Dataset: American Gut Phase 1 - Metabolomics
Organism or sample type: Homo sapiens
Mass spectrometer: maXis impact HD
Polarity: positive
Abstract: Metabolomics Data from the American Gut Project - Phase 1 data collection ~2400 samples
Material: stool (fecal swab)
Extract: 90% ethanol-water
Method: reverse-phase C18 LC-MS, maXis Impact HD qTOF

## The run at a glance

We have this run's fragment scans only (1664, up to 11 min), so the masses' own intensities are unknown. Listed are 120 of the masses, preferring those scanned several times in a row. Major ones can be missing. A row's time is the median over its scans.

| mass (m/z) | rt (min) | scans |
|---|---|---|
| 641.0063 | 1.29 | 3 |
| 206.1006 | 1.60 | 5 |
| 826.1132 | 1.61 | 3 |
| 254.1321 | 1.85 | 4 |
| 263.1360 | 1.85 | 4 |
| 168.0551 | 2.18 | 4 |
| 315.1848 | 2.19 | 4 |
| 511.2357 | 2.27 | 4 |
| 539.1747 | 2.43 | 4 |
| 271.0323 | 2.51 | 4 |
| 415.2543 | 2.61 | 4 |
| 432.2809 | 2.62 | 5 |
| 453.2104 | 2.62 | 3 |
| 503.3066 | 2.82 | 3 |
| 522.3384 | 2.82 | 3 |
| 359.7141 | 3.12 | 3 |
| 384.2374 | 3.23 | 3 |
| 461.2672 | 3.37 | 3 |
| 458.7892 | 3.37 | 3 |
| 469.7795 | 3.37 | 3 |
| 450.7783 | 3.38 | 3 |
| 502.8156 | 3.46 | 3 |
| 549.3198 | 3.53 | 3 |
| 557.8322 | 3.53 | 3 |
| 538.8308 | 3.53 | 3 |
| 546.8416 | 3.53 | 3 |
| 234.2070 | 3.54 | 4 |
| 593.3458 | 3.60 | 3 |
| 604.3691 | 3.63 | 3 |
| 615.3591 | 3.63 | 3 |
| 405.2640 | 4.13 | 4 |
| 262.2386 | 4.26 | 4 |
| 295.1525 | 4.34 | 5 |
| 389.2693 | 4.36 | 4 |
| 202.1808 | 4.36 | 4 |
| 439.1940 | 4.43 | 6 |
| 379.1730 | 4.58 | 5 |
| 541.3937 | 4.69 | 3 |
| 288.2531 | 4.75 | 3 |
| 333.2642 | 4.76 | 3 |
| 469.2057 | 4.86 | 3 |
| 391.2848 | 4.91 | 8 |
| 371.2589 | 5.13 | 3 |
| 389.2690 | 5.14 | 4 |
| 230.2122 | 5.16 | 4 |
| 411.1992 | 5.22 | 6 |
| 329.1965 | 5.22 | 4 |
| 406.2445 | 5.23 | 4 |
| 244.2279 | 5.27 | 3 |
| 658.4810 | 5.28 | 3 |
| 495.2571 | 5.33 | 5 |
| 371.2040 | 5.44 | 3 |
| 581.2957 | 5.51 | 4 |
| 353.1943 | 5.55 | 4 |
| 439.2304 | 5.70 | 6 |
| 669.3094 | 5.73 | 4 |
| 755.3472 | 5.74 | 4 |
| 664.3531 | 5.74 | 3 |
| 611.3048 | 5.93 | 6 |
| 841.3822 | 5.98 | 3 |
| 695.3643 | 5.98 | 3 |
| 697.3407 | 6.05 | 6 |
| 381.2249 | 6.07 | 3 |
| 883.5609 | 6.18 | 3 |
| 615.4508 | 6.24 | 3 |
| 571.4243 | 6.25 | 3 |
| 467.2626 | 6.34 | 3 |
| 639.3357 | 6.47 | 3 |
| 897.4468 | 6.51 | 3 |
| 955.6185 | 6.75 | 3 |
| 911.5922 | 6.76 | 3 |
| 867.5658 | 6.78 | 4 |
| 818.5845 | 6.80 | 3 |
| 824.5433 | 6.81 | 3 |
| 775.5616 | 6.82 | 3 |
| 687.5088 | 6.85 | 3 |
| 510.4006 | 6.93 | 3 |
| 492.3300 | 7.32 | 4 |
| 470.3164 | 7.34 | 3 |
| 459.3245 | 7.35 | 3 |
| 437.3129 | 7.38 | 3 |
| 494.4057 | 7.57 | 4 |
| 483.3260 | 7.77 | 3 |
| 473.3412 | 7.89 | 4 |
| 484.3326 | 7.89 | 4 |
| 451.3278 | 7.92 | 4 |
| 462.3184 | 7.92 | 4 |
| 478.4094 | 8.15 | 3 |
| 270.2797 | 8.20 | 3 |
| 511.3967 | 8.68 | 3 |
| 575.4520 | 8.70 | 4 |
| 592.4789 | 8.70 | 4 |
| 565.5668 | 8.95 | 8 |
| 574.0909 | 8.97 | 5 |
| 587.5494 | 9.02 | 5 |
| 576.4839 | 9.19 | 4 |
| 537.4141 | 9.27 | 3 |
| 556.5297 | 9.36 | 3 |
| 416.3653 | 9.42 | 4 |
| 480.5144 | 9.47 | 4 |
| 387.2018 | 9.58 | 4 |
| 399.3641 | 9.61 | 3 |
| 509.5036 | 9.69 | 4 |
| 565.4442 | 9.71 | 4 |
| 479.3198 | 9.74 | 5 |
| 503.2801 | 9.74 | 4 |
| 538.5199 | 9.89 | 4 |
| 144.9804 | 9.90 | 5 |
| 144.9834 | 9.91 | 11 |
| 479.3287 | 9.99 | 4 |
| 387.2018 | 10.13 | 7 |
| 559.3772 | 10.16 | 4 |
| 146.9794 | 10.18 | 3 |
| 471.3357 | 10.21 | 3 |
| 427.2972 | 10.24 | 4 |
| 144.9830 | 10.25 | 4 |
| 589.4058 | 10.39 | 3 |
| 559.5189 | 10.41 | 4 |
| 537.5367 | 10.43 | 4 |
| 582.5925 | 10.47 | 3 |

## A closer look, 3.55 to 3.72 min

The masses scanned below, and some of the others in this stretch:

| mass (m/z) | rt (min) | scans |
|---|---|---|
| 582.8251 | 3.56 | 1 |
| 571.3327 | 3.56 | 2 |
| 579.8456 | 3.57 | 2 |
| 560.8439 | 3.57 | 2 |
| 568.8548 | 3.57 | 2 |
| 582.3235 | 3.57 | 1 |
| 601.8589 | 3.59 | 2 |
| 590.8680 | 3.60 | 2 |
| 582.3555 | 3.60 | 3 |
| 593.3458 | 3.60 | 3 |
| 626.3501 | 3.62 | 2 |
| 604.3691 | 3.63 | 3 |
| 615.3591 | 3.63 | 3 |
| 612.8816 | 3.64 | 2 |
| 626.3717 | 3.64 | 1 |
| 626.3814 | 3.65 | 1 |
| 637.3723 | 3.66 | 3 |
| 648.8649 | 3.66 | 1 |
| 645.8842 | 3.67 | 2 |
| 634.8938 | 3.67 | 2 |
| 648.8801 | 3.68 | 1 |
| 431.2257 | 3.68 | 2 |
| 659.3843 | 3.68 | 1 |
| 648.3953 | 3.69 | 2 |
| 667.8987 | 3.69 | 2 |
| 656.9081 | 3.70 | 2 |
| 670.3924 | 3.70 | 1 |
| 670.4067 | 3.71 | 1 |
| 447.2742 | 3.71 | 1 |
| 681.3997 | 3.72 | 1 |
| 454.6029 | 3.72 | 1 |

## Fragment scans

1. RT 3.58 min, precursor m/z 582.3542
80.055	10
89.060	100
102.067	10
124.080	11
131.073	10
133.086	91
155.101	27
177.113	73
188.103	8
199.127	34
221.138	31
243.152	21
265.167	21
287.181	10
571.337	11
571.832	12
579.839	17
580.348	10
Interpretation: Small ions: 89.060 C4H9O2+.

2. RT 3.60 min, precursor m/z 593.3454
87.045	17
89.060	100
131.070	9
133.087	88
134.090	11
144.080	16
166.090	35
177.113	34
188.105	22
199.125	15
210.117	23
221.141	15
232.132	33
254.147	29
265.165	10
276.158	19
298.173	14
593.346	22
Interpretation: Small ions: 144.080 C10H10N+, 89.060 C4H9O2+.

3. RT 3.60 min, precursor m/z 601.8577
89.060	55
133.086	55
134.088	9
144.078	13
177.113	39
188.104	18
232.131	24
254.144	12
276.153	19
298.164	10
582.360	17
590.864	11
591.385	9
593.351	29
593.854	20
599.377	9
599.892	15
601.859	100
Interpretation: Small ions: 89.060 C4H9O2+.

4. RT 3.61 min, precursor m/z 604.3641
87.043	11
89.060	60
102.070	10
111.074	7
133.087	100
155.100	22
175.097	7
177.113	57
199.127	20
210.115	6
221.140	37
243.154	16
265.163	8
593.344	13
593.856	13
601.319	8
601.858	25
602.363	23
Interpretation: Small ions: 89.060 C4H9O2+, 87.043 C4H7O2+.

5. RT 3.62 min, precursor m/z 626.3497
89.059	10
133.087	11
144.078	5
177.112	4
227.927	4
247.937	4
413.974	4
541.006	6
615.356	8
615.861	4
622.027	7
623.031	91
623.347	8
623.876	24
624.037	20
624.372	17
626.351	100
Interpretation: Ion formula probably C30H53NNaO11+. This ion alone may not settle the call. Much of the strong signal is not assigned to this ion.

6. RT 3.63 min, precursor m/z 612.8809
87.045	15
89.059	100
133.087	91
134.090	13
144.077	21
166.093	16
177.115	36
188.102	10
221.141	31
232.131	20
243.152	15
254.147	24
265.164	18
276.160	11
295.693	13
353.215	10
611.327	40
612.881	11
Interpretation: Small ions: 89.059 C4H9O2+, 87.045 C4H7O2+.

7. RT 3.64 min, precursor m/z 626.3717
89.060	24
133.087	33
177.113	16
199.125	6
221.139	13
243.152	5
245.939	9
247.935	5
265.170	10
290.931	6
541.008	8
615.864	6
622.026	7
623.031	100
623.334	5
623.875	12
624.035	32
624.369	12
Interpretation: Small ions: 89.060 C4H9O2+.

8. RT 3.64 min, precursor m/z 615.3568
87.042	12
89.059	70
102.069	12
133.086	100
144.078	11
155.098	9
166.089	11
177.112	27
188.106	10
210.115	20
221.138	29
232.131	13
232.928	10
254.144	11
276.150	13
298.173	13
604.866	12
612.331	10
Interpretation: Ion formula probably C28H55O14+. This ion alone may not settle the call. Estimated probability 0.67.
Fragment ions:
m/z 89.059 C4H9O2+
m/z 177.112 C8H17O4+
m/z 221.138 C10H21O5+
m/z 276.150 C20H20O+•

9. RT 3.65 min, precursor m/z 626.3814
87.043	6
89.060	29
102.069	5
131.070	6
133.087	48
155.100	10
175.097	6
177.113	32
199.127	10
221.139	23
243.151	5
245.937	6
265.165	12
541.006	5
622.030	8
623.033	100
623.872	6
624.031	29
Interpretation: Small ions: 89.060 C4H9O2+.

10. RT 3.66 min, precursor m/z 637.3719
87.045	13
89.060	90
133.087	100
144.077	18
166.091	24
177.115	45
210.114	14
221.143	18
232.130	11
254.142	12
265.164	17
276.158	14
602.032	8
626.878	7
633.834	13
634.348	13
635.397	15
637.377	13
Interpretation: Small ions: 89.060 C4H9O2+, 87.045 C4H7O2+.

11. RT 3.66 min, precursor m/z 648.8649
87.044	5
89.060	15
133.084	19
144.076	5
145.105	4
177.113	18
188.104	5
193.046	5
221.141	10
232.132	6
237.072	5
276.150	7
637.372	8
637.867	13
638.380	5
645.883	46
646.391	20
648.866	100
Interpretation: Small ions: 144.076 C5H10N3O2+, 89.060 C4H9O2+, 87.044 C4H7O2+.

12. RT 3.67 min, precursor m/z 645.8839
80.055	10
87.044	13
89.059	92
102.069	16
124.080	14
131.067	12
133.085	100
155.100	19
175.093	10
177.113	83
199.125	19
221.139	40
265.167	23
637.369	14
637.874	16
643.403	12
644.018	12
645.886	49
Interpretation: Small ions: 89.059 C4H9O2+, 87.044 C4H7O2+.

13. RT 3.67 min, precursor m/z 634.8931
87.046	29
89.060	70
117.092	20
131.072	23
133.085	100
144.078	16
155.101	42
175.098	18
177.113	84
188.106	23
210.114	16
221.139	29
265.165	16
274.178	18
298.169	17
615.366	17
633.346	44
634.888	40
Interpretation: Small ions: 89.060 C4H9O2+.

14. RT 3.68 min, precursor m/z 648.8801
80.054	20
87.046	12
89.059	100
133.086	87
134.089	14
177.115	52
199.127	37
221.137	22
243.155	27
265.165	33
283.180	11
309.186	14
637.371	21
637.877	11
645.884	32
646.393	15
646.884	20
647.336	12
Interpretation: Small ions: 89.059 C4H9O2+.

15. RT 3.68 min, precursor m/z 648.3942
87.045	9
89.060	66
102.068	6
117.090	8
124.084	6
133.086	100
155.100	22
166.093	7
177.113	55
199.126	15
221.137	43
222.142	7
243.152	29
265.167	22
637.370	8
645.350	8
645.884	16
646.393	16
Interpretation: Ion formula probably C32H58NO12+. This scan alone may not settle the call. Estimated probability 0.80.
Fragment ions:
m/z 89.060 C4H9O2+
m/z 117.090 C6H13O2+
m/z 177.113 C8H17O4+
m/z 221.137 C10H21O5+
m/z 265.167 C15H23NO3+•

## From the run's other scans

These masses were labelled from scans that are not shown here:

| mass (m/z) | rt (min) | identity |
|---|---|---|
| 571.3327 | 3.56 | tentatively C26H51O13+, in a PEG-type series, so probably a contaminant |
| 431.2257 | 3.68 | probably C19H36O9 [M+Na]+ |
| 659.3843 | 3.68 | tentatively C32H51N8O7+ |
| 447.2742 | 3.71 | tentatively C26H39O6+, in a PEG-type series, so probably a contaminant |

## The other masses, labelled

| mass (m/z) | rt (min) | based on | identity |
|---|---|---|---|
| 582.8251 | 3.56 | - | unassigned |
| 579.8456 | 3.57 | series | likely an ethoxylated polymer, in a series 44.026 Da apart in neutral mass |
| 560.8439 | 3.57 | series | likely an ethoxylated polymer, in a series 44.026 Da apart in neutral mass |
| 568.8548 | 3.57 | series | likely an ethoxylated polymer, in a series 44.026 Da apart in neutral mass |
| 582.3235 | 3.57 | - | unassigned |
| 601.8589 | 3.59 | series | likely an ethoxylated polymer, in a series 44.026 Da apart in neutral mass |
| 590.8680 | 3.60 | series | likely an ethoxylated polymer, in a series 44.026 Da apart in neutral mass |
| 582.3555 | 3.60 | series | likely an ethoxylated polymer, in a series 44.026 Da apart in neutral mass |
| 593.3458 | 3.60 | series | likely an ethoxylated polymer, in a series 44.026 Da apart in neutral mass |
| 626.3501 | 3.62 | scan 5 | tentatively C30H53NNaO11+ (the spectrum may be mixed) |
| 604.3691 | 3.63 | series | likely an ethoxylated polymer, in a series 44.026 Da apart in neutral mass |
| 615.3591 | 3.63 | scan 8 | tentatively C28H55O14+, in a PEG-type series, so probably a contaminant |
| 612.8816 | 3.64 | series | likely an ethoxylated polymer, in a series 44.026 Da apart in neutral mass |
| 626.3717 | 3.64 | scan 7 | unassigned |
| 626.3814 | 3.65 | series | likely an ethoxylated polymer, in a series 44.026 Da apart in neutral mass |
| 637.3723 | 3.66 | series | likely an ethoxylated polymer, in a series 44.026 Da apart in neutral mass |
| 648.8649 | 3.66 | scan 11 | unassigned |
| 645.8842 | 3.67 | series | likely an ethoxylated polymer, in a series 44.026 Da apart in neutral mass |
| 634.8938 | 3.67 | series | likely an ethoxylated polymer, in a series 44.026 Da apart in neutral mass |
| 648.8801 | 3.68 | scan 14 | unassigned |
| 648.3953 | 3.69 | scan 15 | tentatively C32H58NO12+, in a PEG-type series, so probably a contaminant |
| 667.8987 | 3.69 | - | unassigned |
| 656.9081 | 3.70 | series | likely an ethoxylated polymer, in a series 44.026 Da apart in neutral mass |
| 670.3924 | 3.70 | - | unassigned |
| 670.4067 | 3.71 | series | likely an ethoxylated polymer, in a series 44.026 Da apart in neutral mass |
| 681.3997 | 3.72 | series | likely an ethoxylated polymer, in a series 44.026 Da apart in neutral mass |
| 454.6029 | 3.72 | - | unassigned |